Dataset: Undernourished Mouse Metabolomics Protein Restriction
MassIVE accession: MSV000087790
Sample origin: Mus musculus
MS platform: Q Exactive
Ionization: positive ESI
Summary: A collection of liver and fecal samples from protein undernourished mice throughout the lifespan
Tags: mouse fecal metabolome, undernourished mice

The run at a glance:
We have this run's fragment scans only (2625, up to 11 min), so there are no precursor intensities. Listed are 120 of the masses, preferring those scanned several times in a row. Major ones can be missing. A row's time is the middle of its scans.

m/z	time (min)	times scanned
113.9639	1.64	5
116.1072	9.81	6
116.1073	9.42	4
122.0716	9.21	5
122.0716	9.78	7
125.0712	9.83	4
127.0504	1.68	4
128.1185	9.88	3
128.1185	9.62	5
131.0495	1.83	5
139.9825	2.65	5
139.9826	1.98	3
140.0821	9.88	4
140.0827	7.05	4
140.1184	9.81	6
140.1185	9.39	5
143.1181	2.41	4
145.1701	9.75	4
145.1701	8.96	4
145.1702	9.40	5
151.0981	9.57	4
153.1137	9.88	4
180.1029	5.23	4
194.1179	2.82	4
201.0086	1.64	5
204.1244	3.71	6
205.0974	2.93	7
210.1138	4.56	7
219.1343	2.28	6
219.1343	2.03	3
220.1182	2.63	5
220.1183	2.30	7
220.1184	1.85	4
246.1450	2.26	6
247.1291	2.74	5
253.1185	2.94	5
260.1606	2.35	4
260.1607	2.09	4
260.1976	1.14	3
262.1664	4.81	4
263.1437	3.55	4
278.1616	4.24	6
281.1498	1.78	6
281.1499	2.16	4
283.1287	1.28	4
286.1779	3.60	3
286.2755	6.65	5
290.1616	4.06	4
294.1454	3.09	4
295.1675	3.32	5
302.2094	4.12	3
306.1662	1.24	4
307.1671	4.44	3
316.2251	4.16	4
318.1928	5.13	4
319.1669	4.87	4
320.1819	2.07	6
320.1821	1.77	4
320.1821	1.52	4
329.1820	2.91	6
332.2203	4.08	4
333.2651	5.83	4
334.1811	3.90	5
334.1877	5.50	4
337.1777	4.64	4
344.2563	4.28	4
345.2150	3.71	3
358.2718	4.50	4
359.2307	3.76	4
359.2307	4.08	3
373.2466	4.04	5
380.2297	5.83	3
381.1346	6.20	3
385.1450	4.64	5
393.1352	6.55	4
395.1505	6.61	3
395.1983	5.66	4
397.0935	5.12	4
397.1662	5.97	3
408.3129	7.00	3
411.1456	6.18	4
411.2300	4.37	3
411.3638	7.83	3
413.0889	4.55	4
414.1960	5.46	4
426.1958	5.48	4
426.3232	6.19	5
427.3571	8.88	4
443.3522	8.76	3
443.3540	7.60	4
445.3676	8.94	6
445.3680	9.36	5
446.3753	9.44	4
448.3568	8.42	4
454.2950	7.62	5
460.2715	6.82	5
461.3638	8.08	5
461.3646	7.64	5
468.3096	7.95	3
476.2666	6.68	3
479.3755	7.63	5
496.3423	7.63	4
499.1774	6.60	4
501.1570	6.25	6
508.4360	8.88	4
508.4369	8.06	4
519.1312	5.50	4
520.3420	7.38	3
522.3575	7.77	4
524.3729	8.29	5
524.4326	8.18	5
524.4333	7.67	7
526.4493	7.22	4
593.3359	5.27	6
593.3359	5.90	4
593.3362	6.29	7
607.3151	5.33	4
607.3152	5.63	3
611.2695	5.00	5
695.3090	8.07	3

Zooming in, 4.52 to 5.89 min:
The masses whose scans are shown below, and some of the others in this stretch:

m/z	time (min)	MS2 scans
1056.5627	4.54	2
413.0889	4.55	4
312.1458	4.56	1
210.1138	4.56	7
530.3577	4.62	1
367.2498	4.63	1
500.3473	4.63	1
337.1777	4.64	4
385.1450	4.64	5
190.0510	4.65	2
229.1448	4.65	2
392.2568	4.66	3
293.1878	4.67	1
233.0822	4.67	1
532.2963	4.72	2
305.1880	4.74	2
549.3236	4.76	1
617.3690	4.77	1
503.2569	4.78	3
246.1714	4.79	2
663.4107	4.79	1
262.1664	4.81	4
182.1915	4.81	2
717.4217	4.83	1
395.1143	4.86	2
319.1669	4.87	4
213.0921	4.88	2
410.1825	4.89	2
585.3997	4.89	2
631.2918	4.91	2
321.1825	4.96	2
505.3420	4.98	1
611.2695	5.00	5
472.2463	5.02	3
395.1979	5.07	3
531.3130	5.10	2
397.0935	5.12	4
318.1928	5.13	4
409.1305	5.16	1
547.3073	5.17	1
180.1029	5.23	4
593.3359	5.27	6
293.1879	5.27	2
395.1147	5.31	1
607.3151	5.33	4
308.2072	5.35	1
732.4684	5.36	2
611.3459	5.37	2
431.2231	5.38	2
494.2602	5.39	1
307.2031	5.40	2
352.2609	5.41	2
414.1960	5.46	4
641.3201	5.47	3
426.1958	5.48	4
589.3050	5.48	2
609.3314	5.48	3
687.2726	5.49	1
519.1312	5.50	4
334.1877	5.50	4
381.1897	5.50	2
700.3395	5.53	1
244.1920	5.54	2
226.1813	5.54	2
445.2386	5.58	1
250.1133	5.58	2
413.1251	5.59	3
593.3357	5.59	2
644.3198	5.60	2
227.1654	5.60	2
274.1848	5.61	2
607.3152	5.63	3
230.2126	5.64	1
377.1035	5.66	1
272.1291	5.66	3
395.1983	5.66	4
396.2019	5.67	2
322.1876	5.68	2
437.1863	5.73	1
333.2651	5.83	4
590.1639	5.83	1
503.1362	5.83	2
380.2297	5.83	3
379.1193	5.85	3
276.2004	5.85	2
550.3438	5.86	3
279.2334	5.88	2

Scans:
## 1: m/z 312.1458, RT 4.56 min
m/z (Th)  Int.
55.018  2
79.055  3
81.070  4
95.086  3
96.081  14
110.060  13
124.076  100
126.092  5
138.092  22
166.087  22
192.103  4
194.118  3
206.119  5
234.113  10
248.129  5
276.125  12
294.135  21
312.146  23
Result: Composition C15H22NO6+; not identified further. (p = 0.99).
Peak formulas, by exact mass:
  81.070: C6H9+
  96.081: C6H10N+
  110.060: C6H8NO+
  124.076: C7H10NO+
  126.092: C7H12NO+
  138.092: C8H12NO+
  166.087: C9H12NO2+
  206.119: C12H16NO2+
  234.113: C13H16NO3+ (C2H6O3 lost)
  248.129: C14H18NO3+ (CH2O2 + H2O lost)
  276.125: C15H18NO4+ (2 H2O lost)
  294.135: C15H20NO5+ (H2O lost)
  312.146: precursor

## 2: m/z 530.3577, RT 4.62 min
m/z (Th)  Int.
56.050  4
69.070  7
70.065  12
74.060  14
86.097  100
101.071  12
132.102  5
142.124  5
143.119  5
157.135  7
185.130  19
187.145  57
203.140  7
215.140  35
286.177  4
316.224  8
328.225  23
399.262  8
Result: Likely formula C25H47N5O7 ([M+H]+, ion C25H48N5O7+). (p = 0.80).
Peak formulas, by exact mass:
  69.070: C5H9+
  70.065: C4H8N+
  74.060: C3H8NO+
  86.097: C5H12N+
  101.071: C4H9N2O+
  132.102: C6H14NO2+
  142.124: C8H16NO+
  143.119: C7H15N2O+
  157.135: C8H17N2O+
  185.130: C9H17N2O2+
  187.145: C9H19N2O2+
  203.140: C9H19N2O3+
  215.140: C10H19N2O3+
  286.177: C13H24N3O4+
  316.224: C15H30N3O4+
  328.225: C16H30N3O4+
  399.262: C19H35N4O5+
Ranked candidates for C25H47N5O7 [M+H]+:
  CC(C)CC(N)C(=O)NC(C(=O)NC(C)C(=O)NC(CC(C)C)C(=O)NC(CC(C)C)C(=O)O)C(C)O 0.09
  CCC(C)C(NC(=O)C(NC(=O)C(C)NC(=O)C(CC(C)C)NC(=O)C(N)CC(C)C)C(C)O)C(=O)O 0.08
  CCC(C)C(NC(=O)C(C)NC(=O)C(NC(=O)C(NC(=O)C(N)CC(C)C)C(C)O)C(C)CC)C(=O)O (in silico) 0.06
  CCC(C)C(NC(=O)C(N)C(C)O)C(=O)NC(C(=O)NC(C(=O)NC(C)C(=O)O)C(C)CC)C(C)CC (in silico) 0.04
  none of these 0.73

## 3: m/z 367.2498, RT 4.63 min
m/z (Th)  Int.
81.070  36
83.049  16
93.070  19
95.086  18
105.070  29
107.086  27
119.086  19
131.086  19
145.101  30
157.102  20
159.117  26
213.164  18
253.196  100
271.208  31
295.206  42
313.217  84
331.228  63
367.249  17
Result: Likely formula C21H34O5 ([M+H]+, ion C21H35O5+). (p = 0.98). Likely class: Steroids and steroid derivatives.
Peak formulas, by exact mass:
  81.070: C6H9+
  83.049: C5H7O+
  93.070: C7H9+
  95.086: C7H11+
  105.070: C8H9+
  107.086: C8H11+
  119.086: C9H11+
  131.086: C10H11+
  145.101: C11H13+
  157.102: C12H13+
  159.117: C12H15+
  253.196: C19H25+
  271.208: C19H27O+
  295.206: C21H27O+
  313.217: C21H29O2+ (3 H2O lost)
  331.228: C21H31O3+ (2 H2O lost)
  367.249: precursor
Ranked candidates for C21H34O5 [M+H]+:
  Cortolone, CC12CCC(O)CC1CCC1C2C(=O)CC2(C)C1CCC2(O)C(O)CO 0.08
  CC(=O)C1(O)C(O)CC2C3CC(O)C4CC(O)CCC4(C)C3CCC21C (in silico) 0.05
  none of these 0.87

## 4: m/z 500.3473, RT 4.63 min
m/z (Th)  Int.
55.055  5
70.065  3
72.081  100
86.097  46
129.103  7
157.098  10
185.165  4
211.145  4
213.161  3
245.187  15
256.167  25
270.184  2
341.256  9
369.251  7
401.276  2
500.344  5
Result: Likely formula C24H45N5O6 ([M+H]+, ion C24H46N5O6+). (p = 0.98).
Peak formulas, by exact mass:
  55.055: C4H7+
  72.081: C4H10N+
  86.097: C5H12N+
  129.103: C6H13N2O+
  157.098: C7H13N2O2+
  211.145: C11H19N2O2+
  245.187: C12H25N2O3+
  256.167: C12H22N3O3+
  341.256: C17H33N4O3+
  369.251: C18H33N4O4+
  500.344: precursor

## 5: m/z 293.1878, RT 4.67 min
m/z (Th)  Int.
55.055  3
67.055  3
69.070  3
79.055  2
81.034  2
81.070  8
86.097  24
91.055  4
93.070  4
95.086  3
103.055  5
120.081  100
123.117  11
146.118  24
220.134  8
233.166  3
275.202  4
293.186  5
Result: [M+H]+ of C16H24N2O3; a weak lead is COC(=O)C(CC(C)C)NC(=O)C(N)Cc1ccccc1 or something close to it. (p = 0.51). Likely class: Carboxylic acids and derivatives. This scan alone may not settle the call.
Peak formulas, by exact mass:
  81.070: C6H9+
  86.097: C5H12N+
  93.070: C7H9+
  103.055: C8H7+
  120.081: C8H10N+
  123.117: C9H15+
  146.118: C7H16NO2+
  220.134: C13H18NO2+ (C3H7NO lost)
  293.186: precursor
Ranked candidates for C16H24N2O3 [M+H]+:
  COC(=O)C(CC(C)C)NC(=O)C(N)Cc1ccccc1 0.37
  COC(=O)C(Cc1ccccc1)NC(=O)C(N)CC(C)C 0.06
  none of these 0.57

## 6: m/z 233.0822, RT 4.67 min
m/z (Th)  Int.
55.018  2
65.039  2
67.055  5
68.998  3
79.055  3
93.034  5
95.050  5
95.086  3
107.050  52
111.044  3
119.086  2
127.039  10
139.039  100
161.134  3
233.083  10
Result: Level 3: related to the [M+H]+ ion of teadenol A, C=C1C=C(C(=O)O)OC2Cc3c(O)cc(O)cc3OC12, with -CO2 (-43.9898 Da). Ion C13H13O4+, neutral C13H12O4. The link is tentative.
Peak formulas, by exact mass:
  55.018: C3H3O+
  65.039: C5H5+
  67.055: C5H7+
  68.998: C3HO2+
  93.034: C6H5O+
  95.050: C6H7O+
  107.050: C7H7O+
  111.044: C6H7O2+
  139.039: C7H7O3+ (C6H6O lost)
  233.083: precursor

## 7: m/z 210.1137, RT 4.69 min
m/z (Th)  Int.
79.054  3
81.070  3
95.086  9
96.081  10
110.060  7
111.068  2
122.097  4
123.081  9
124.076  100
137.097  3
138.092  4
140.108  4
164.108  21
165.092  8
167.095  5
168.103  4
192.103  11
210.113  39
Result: Likely formula C11H15NO3 ([M+H]+, ion C11H16NO3+). (p = 0.78).
Peak formulas, by exact mass:
  95.086: C7H11+
  96.081: C6H10N+
  110.060: C6H8NO+
  122.097: C8H12N+ (C3H4O3 lost)
  123.081: C8H11O+ (C3H5NO2 lost)
  124.076: C7H10NO+ (C4H6O2 lost)
  138.092: C8H12NO+ (C3H4O2 lost)
  140.108: C8H14NO+ (C3H2O2 lost)
  164.108: C10H14NO+ (CH2O2 lost)
  165.092: C10H13O2+ (CH3NO lost)
  168.103: C9H14NO2+ (C2H2O lost)
  192.103: C11H14NO2+ (H2O lost)
  210.113: precursor

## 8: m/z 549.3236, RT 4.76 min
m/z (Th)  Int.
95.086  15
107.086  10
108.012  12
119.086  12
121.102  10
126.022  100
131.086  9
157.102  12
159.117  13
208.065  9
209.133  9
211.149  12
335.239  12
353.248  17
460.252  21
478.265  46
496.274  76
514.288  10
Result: Likely formula C26H45NO8S ([M+NH4]+, ion C26H49N2O8S+). (p = 0.83). Likely class: Steroids and steroid derivatives.
Peak formulas, by exact mass:
  95.086: C7H11+
  107.086: C8H11+
  108.012: C2H6NO2S+
  119.086: C9H11+
  121.102: C9H13+
  126.022: C2H8NO3S+
  131.086: C10H11+
  157.102: C12H13+
  159.117: C12H15+
  208.065: C7H14NO4S+
  211.149: C16H19+
  460.252: C26H38NO4S+
  478.265: C26H40NO5S+
  496.274: C26H42NO6S+ (2 H2O + NH3 lost)
  514.288: C26H44NO7S+ (H2O + NH3 lost)
Ranked candidates for C26H45NO8S [M+NH4]+:
  CC(CCC(=O)NCCS(=O)(=O)O)C1CCC2(O)C3C(O)CC4CC(O)CC(O)C4(C)C3CCC12C 0.07
  CC(CCC(=O)NCCS(=O)(=O)O)C1CCC2C3C(O)CC4C(O)C(O)CCC4(C)C3CC(O)C12C 0.04
  none of these 0.89

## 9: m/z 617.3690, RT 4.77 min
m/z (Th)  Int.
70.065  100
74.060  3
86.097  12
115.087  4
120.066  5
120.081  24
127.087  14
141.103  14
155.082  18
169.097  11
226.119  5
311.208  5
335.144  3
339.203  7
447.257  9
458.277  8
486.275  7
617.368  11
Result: Likely formula C31H48N6O7 ([M+H]+, ion C31H49N6O7+). (p = 0.98). Likely class: Polypeptides.
Peak formulas, by exact mass:
  70.065: C4H8N+
  86.097: C5H12N+
  120.066: C4H10NO3+
  120.081: C8H10N+
  127.087: C6H11N2O+
  141.103: C7H13N2O+
  155.082: C7H11N2O2+
  169.097: C8H13N2O2+
  226.119: C10H16N3O3+
  339.203: C16H27N4O4+
  458.277: C24H36N5O4+
  617.368: precursor

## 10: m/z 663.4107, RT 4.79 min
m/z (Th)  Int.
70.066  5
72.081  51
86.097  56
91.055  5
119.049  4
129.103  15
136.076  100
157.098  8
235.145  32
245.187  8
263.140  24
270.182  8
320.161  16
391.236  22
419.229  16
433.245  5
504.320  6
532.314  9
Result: Likely formula C33H54N6O8 ([M+H]+, ion C33H55N6O8+). (p = 0.78).
Peak formulas, by exact mass:
  70.066: C4H8N+
  72.081: C4H10N+
  86.097: C5H12N+
  91.055: C7H7+
  119.049: C8H7O+
  129.103: C6H13N2O+
  136.076: C8H10NO+
  157.098: C7H13N2O2+
  235.145: C13H19N2O2+
  245.187: C12H25N2O3+
  263.140: C14H19N2O3+
  270.182: C13H24N3O3+
  320.161: C16H22N3O4+
  532.314: C27H42N5O6+
Ranked candidates for C33H54N6O8 [M+H]+:
  CCC(C)C(NC(N)=O)C(=O)NC(Cc1ccc(O)cc1)C(=O)NC(C(=O)NC(CC(C)C)C(=O)NC(C(=O)O)C(C)C)C(C)CC (in silico) 0.11
  none of these 0.89

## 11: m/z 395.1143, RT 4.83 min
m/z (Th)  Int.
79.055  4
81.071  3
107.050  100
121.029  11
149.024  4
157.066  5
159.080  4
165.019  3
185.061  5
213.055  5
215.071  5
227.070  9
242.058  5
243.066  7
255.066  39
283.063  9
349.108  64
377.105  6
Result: Likely formula C22H18O7 ([M+H]+, ion C22H19O7+). (p = 0.97).
Peak formulas, by exact mass:
  79.055: C6H7+
  107.050: C7H7O+
  121.029: C7H5O2+
  157.066: C11H9O+
  185.061: C12H9O2+
  213.055: C13H9O3+
  215.071: C13H11O3+
  227.070: C14H11O3+
  243.066: C14H11O4+
  255.066: C15H11O4+
  283.063: C16H11O5+
  349.108: C21H17O5+ (CH2O2 lost)
  377.105: C22H17O6+ (H2O lost)
Ranked candidates for C22H18O7 [M+H]+:
  O=C1c2c(O)cc(O)c(Cc3cccc(O)c3)c2OC(c2ccc(O)cc2)C1O 0.15
  Gericudranin E, O=C1c2c(cc(O)c(Cc3ccc(O)cc3)c2O)OC(c2ccc(O)cc2)C1O 0.04
  none of these 0.81

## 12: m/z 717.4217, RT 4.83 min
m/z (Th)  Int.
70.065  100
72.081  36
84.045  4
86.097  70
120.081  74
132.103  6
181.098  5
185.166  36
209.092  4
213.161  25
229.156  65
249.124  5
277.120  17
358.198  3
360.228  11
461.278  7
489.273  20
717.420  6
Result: Likely formula C36H56N6O9 ([M+H]+, ion C36H57N6O9+). (p = 0.99). Likely class: Polypeptides.
Peak formulas, by exact mass:
  70.065: C4H8N+
  72.081: C4H10N+
  84.045: C4H6NO+
  86.097: C5H12N+
  120.081: C8H10N+
  132.103: C6H14NO2+
  181.098: C9H13N2O2+
  185.166: C10H21N2O+
  209.092: C10H13N2O3+
  213.161: C11H21N2O2+
  229.156: C11H21N2O3+
  249.124: C13H17N2O3+
  489.273: C25H37N4O6+
  717.420: precursor

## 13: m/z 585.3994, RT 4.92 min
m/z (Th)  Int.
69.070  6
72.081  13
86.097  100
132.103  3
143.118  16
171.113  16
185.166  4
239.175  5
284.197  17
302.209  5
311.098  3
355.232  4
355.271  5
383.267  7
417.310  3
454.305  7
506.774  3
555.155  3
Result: Likely formula C28H52N6O7 ([M+H]+, ion C28H53N6O7+). (p = 0.95).
Peak formulas, by exact mass:
  69.070: C5H9+
  72.081: C4H10N+
  86.097: C5H12N+
  143.118: C7H15N2O+
  171.113: C8H15N2O2+
  185.166: C10H21N2O+
  284.197: C14H26N3O3+
  302.209: C14H28N3O4+
  355.271: C18H35N4O3+
  383.267: C19H35N4O4+

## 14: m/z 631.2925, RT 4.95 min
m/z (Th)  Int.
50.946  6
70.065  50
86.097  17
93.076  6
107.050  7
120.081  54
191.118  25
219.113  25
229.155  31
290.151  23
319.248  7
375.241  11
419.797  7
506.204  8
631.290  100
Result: Ion formula probably C33H44KN4O6+. Another ion of the same compound would help confirm this. (p = 0.59).
Peak formulas, by exact mass:
  70.065: C4H8N+
  86.097: C5H12N+
  107.050: C7H7O+
  120.081: C8H10N+
  191.118: C11H15N2O+
  229.155: C11H21N2O3+
  506.204: C26H33KN3O5+
  631.290: precursor

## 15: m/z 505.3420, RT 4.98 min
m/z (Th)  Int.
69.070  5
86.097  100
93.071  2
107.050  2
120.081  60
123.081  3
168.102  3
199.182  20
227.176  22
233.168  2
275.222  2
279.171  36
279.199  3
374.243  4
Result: [M+H]+ of C27H44N4O5; a weak lead is CC(C)CC(N)C(=O)NC(CC(C)C)C(=O)NC(CC(C)C)C(=O)NC(Cc1ccccc1)C(=O)O or something close to it. (p = 0.52). Likely class: Polypeptides.
Peak formulas, by exact mass:
  69.070: C5H9+
  86.097: C5H12N+
  120.081: C8H10N+
  199.182: C11H23N2O+
  227.176: C12H23N2O2+
  279.171: C15H23N2O3+
  374.243: C21H32N3O3+
Ranked candidates for C27H44N4O5 [M+H]+:
  CC(C)CC(N)C(=O)NC(CC(C)C)C(=O)NC(CC(C)C)C(=O)NC(Cc1ccccc1)C(=O)O 0.15
  CCC(C)C(N)C(=O)NC(C(=O)NC(C(=O)NC(Cc1ccccc1)C(=O)O)C(C)CC)C(C)CC 0.06
  none of these 0.79

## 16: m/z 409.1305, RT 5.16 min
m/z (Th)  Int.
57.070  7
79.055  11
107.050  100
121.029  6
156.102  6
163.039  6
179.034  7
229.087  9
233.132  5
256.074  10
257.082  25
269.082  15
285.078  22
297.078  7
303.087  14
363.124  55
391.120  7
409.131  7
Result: Likely formula C23H20O7 ([M+H]+, ion C23H21O7+). (p = 0.94).
Peak formulas, by exact mass:
  57.070: C4H9+
  79.055: C6H7+
  107.050: C7H7O+
  121.029: C7H5O2+
  163.039: C9H7O3+
  179.034: C9H7O4+
  229.087: C14H13O3+
  233.132: C18H17+
  257.082: C15H13O4+
  269.082: C16H13O4+
  285.078: C16H13O5+
  297.078: C17H13O5+
  303.087: C16H15O6+
  363.124: C22H19O5+ (CH2O2 lost)
  391.120: C23H19O6+ (H2O lost)
  409.131: precursor

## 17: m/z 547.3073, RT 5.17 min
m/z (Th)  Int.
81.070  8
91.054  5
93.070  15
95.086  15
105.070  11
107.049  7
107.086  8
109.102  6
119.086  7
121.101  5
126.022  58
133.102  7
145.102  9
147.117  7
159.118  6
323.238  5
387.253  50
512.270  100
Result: Composition C26H47N2O8S+; not identified further. Another ion of the same compound would help confirm this. (p = 0.93).
Peak formulas, by exact mass:
  81.070: C6H9+
  91.054: C7H7+
  93.070: C7H9+
  95.086: C7H11+
  105.070: C8H9+
  107.049: C7H7O+
  107.086: C8H11+
  109.102: C8H13+
  119.086: C9H11+
  121.101: C9H13+
  126.022: C2H8NO3S+
  133.102: C10H13+
  145.102: C11H13+
  147.117: C11H15+
  159.118: C12H15+
  512.270: C26H42NO7S+ (H2O + NH3 lost)

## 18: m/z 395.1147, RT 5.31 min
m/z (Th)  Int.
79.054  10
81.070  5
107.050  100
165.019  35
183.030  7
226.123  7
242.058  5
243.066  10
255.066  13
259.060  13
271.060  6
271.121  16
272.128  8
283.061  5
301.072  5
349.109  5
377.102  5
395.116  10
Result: Likely formula C22H18O7 ([M+H]+, ion C22H19O7+). (p = 0.98). Likely class: Diarylheptanoids.
Peak formulas, by exact mass:
  79.054: C6H7+
  81.070: C6H9+
  107.050: C7H7O+
  165.019: C8H5O4+
  183.030: C8H7O5+
  243.066: C14H11O4+
  255.066: C15H11O4+
  259.060: C14H11O5+
  271.060: C15H11O5+
  283.061: C16H11O5+
  301.072: C16H13O6+ (C6H6O lost)
  349.109: C21H17O5+ (CH2O2 lost)
  377.102: C22H17O6+ (H2O lost)
  395.116: precursor
Ranked candidates for C22H18O7 [M+H]+:
  O=C1c2c(O)cc(O)c(Cc3cccc(O)c3)c2OC(c2ccc(O)cc2)C1O 0.28
  none of these 0.72

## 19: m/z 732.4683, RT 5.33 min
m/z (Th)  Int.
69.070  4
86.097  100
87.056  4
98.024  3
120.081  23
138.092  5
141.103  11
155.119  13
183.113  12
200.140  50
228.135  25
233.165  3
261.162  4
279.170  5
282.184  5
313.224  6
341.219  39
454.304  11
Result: Likely formula C37H61N7O8 ([M+H]+, ion C37H62N7O8+). (p = 0.99).
Peak formulas, by exact mass:
  69.070: C5H9+
  86.097: C5H12N+
  120.081: C8H10N+
  138.092: C8H12NO+
  141.103: C7H13N2O+
  155.119: C8H15N2O+
  183.113: C9H15N2O2+
  200.140: C9H18N3O2+
  228.135: C10H18N3O3+
  279.170: C15H23N2O3+
  313.224: C15H29N4O3+

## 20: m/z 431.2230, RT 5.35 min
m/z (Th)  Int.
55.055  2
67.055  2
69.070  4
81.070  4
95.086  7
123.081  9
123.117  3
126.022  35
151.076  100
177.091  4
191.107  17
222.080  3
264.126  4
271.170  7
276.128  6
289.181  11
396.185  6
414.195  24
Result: Likely formula C20H31NO6S ([M+NH4]+, ion C20H35N2O6S+). (p = 0.97).
Peak formulas, by exact mass:
  69.070: C5H9+
  81.070: C6H9+
  95.086: C7H11+
  123.081: C8H11O+
  126.022: C2H8NO3S+
  151.076: C9H11O2+
  177.091: C11H13O2+
  191.107: C12H15O2+
  271.170: C18H23O2+
  276.128: C12H22NO4S+
  289.181: C18H25O3+
  396.185: C20H30NO5S+ (H2O + NH3 lost)
  414.195: C20H32NO6S+ (NH3 lost)
Ranked candidates for C20H31NO6S [M+NH4]+:
  Cc1c(O)cc2c(c1C)OC(C)(CCCC(C)C(=O)NCCS(=O)(=O)O)CC2 (in silico) 0.13
  none of these 0.87

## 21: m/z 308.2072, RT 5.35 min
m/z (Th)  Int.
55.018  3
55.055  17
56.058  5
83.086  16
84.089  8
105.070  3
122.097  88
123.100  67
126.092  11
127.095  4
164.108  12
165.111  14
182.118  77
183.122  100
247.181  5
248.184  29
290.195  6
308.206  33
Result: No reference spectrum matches. Formula: undetermined. Mass differences fit C2H4O2 to 248.184. By mass alone: 122.097 C8H12N+, 83.086 C6H11+, 55.055 C4H7+.

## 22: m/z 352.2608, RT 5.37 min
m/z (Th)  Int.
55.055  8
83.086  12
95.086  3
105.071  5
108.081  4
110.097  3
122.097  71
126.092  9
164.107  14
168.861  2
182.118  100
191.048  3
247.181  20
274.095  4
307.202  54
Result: Ion formula probably C19H34N3O3+. (p = 0.82).
Peak formulas, by exact mass:
  55.055: C4H7+
  83.086: C6H11+
  105.071: C8H9+
  122.097: C8H12N+
  126.092: C7H12NO+
  164.107: C10H14NO+
  182.118: C10H16NO2+
  247.181: C15H23N2O+
  307.202: C17H27N2O3+ (C2H7N lost)

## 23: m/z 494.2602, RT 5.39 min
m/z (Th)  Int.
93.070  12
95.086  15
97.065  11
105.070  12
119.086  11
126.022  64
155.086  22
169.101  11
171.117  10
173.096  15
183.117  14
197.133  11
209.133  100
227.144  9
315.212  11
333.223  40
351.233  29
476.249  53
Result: Composition C26H40NO6S+; not identified further. (p = 0.97). Likely class: Steroids and steroid derivatives.
Peak formulas, by exact mass:
  93.070: C7H9+
  95.086: C7H11+
  97.065: C6H9O+
  105.070: C8H9+
  119.086: C9H11+
  126.022: C2H8NO3S+
  155.086: C12H11+
  169.101: C13H13+
  171.117: C13H15+
  173.096: C12H13O+
  183.117: C14H15+
  197.133: C15H17+
  209.133: C16H17+
  227.144: C16H19O+
  315.212: C24H27+
  333.223: C24H29O+
  351.233: C24H31O2+
  476.249: C26H38NO5S+ (H2O lost)
Ranked candidates:
  CC(CCC(=O)NCCS(=O)(=O)O)C1CCC2C3C(O)CC4=CC(=O)CCC4(C)C3CC(O)C12C as [M+H-H2O]+ (in silico) 0.12
  CC(CCC(=O)NCCS(=O)(=O)O)C1CCC2C3C=CC4=CC(=O)CCC4(C)C3CC(O)C12C as [M+H]+ (in silico) 0.09
  none of these 0.79

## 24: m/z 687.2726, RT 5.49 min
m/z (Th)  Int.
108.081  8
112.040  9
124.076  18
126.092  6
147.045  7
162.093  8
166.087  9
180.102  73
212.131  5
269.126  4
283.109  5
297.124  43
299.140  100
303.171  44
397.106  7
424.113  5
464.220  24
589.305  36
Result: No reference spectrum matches. Formula: undetermined. By mass alone: 112.040 C5H6NO2+, 108.081 C7H10N+.

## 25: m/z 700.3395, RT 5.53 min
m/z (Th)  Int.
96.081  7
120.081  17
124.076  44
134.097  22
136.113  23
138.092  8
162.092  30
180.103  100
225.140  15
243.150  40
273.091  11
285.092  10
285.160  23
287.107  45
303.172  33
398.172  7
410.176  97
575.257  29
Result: Ion formula probably C35H50N5O8S+. (p = 0.54). Likely class: Tetrapyrroles and derivatives.
Peak formulas, by exact mass:
  96.081: C6H10N+
  120.081: C8H10N+
  124.076: C7H10NO+
  134.097: C9H12N+
  136.113: C9H14N+
  138.092: C8H12NO+
  162.092: C10H12NO+
  180.103: C10H14NO2+
  243.150: C15H19N2O+
  303.172: C17H23N2O3+

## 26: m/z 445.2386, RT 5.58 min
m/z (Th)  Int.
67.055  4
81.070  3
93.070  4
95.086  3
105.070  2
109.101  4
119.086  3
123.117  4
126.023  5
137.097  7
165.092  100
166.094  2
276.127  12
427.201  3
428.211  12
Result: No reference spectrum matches. Candidate ion formulas, none certain: C21H37N2O6S+ 0.54; C24H34ClN4O2+ 0.24; C24H33N2O6+ 0.10. Under C21H37N2O6S+: assigned product ions: 428.211 C21H34NO6S+, 276.127 C12H22NO4S+, 165.092 C10H13O2+, 137.097 C9H13O+, 126.023 C2H8NO3S+. Mass differences fit NH3 to 428.211.

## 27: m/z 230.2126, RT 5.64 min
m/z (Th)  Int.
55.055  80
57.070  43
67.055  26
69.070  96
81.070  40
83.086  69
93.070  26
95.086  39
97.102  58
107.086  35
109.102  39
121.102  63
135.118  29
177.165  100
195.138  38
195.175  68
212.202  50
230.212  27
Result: Likely formula C13H27NO2 ([M+H]+, ion C13H28NO2+). (p = 0.81). Likely class: Fatty Acyls.
Peak formulas, by exact mass:
  55.055: C4H7+
  57.070: C4H9+
  67.055: C5H7+
  69.070: C5H9+
  81.070: C6H9+
  83.086: C6H11+
  93.070: C7H9+
  95.086: C7H11+
  97.102: C7H13+
  107.086: C8H11+
  109.102: C8H13+
  121.102: C9H13+
  135.118: C10H15+
  177.165: C13H21+ (2 H2O + NH3 lost)
  195.175: C13H23O+ (H2O + NH3 lost)
  212.202: C13H26NO+ (H2O lost)
  230.212: precursor
Ranked candidates for C13H27NO2 [M+H]+:
  NC(=O)CCCCCCCCCCCCO (in silico) 0.07
  13-amino-tridecanoic acid, NCCCCCCCCCCCCC(=O)O 0.05
  12-aminotridecanoic acid, CC(N)CCCCCCCCCCC(=O)O 0.05
  none of these 0.83

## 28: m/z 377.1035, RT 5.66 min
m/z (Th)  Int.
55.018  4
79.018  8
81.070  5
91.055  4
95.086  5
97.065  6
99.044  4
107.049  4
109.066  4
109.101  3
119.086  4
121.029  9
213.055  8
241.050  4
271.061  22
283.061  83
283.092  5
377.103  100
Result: Likely formula C22H16O6 ([M+H]+, ion C22H17O6+). (p = 0.95).
Peak formulas, by exact mass:
  55.018: C3H3O+
  79.018: C5H3O+
  81.070: C6H9+
  91.055: C7H7+
  97.065: C6H9O+
  99.044: C5H7O2+
  107.049: C7H7O+
  109.066: C7H9O+
  121.029: C7H5O2+
  213.055: C13H9O3+
  241.050: C14H9O4+
  271.061: C15H11O5+
  283.061: C16H11O5+ (C6H6O lost)
  377.103: precursor
Ranked candidates for C22H16O6 [M+H]+:
  O=c1cc(-c2ccc(O)cc2)oc2c(Cc3ccccc3O)c(O)cc(O)c12 (in silico) 0.08
  O=c1cc(-c2ccc(O)cc2)oc2c(Cc3ccc(O)cc3)c(O)cc(O)c12 0.05
  none of these 0.87

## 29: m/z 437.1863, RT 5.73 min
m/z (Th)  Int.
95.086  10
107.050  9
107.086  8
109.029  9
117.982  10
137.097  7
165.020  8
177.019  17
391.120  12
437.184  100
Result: Likely formula C23H30N2O4 ([M+K]+, ion C23H30KN2O4+). Another ion of the same compound would help confirm this. (p = 0.72).
Peak formulas, by exact mass:
  95.086: C7H11+
  107.050: C7H7O+
  107.086: C8H11+
  109.029: C6H5O2+
  137.097: C9H13O+
  177.019: C9H5O4+
  437.184: precursor

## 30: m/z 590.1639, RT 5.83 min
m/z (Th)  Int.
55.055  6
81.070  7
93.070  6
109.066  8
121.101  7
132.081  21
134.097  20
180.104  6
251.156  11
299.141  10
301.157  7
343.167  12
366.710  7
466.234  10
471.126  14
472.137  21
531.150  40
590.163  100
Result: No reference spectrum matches. Candidate ion formulas, none certain: C26H28N3O13+ 0.10. By mass alone: 134.097 C9H12N+, 132.081 C9H10N+, 81.070 C6H9+, 55.055 C4H7+.

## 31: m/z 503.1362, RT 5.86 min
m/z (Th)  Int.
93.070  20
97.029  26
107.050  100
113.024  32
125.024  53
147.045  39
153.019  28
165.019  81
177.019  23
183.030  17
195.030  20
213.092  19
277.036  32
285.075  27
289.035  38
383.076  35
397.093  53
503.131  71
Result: Ion formula probably C28H23O9+. (p = 0.62).
Peak formulas, by exact mass:
  93.070: C7H9+
  97.029: C5H5O2+
  107.050: C7H7O+
  113.024: C5H5O3+
  125.024: C6H5O3+
  147.045: C9H7O2+
  153.019: C7H5O4+
  165.019: C8H5O4+
  177.019: C9H5O4+
  183.030: C8H7O5+
  195.030: C9H7O5+
  213.092: C14H13O2+
  277.036: C13H9O7+
  285.075: C16H13O5+
  289.035: C14H9O7+
  383.076: C20H15O8+
  397.093: C21H17O8+
  503.131: precursor

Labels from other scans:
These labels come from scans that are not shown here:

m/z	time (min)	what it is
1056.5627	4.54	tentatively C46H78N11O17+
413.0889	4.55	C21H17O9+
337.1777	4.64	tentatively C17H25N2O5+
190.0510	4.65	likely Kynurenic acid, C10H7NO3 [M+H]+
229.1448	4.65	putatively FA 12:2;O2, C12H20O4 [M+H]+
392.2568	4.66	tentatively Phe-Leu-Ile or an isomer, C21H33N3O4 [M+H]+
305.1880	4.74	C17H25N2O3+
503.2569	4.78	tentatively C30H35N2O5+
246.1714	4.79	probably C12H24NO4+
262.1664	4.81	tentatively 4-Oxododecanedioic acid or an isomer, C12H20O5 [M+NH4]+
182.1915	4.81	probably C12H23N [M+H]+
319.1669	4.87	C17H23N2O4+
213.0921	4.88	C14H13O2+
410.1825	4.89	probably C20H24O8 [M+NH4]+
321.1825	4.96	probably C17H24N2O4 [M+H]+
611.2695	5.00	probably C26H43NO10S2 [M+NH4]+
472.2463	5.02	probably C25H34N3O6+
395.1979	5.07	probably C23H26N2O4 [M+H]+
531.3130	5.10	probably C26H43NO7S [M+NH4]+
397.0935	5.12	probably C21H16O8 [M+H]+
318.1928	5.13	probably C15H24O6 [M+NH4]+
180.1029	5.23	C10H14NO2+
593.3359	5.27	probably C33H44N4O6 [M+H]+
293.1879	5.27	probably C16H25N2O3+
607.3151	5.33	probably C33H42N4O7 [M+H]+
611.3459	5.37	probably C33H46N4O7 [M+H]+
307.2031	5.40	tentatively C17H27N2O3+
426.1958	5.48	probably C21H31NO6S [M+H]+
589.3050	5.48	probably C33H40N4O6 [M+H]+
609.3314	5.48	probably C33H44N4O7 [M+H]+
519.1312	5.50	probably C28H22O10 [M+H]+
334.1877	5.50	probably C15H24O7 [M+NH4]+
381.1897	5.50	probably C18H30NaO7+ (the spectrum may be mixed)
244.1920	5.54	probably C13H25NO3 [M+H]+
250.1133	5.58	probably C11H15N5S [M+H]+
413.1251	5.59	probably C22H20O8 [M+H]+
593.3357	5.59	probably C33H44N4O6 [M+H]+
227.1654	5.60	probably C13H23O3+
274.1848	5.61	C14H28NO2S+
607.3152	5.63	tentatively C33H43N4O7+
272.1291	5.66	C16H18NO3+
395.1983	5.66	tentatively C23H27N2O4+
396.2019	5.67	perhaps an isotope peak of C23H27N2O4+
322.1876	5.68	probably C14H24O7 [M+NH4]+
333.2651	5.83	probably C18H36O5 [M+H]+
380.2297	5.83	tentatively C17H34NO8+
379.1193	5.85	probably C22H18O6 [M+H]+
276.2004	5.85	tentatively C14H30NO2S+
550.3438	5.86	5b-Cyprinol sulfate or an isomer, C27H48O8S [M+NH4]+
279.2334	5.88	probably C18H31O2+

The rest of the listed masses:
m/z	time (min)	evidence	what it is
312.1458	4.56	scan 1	C15H22NO6+
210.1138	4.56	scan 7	probably C11H15NO3 [M+H]+
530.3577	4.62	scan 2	probably C25H47N5O7 [M+H]+
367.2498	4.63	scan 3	probably C21H34O5 [M+H]+
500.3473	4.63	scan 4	probably C24H45N5O6 [M+H]+
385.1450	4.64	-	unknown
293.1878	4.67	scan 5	tentatively COC(=O)C(CC(C)C)NC(=O)C(N)Cc1ccccc1 or an isomer, C16H24N2O3 [M+H]+
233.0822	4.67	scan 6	probably C13H12O4 [M+H]+
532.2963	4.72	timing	probably [M+H]+ of the molecule that gives 549.3236 (C26H45NO8S)
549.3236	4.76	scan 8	probably C26H45NO8S [M+NH4]+
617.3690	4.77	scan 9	probably C31H48N6O7 [M+H]+
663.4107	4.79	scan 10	probably C33H54N6O8 [M+H]+
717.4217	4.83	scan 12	probably C36H56N6O9 [M+H]+
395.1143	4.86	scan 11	probably C22H18O7 [M+H]+
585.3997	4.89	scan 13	probably C28H52N6O7 [M+H]+
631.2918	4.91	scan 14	tentatively C33H44KN4O6+
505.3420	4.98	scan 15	tentatively CC(C)CC(N)C(=O)NC(CC(C)C)C(=O)NC(CC(C)C)C(=O)NC(Cc1ccccc1)C(=O)O or an isomer, C27H44N4O5 [M+H]+
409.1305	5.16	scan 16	probably C23H20O7 [M+H]+
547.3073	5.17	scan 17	probably C26H47N2O8S+
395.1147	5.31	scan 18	probably C22H18O7 [M+H]+
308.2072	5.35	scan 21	unknown
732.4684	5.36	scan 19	probably C37H61N7O8 [M+H]+
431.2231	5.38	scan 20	probably C20H31NO6S [M+NH4]+
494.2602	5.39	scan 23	C26H40NO6S+
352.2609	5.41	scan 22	tentatively C19H34N3O3+
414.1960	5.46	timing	probably [M+H]+ of the molecule that gives 431.2231 (C20H31NO6S)
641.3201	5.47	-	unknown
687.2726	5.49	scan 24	unknown
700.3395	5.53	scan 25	tentatively C35H50N5O8S+
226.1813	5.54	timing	probably [M+H-H2O]+ of the molecule that gives 244.1920 (C13H25NO3)
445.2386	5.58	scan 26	unknown
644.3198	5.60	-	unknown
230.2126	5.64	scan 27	probably C13H27NO2 [M+H]+
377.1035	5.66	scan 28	probably C22H16O6 [M+H]+
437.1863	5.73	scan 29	probably C23H30N2O4 [M+K]+
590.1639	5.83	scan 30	unknown
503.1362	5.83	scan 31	tentatively C28H23O9+

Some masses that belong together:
- At 4.76 min, 2 masses probably come from one molecule, C26H45NO8S: 549.3236 [M+NH4]+ and 532.2963 [M+H]+.
- At 5.38 min, 2 masses probably come from one molecule, C20H31NO6S: 431.2231 [M+NH4]+ and 414.1960 [M+H]+.
- At 5.54 min, 2 masses probably come from one molecule, C13H25NO3: 244.1920 [M+H]+ and 226.1813 [M+H-H2O]+.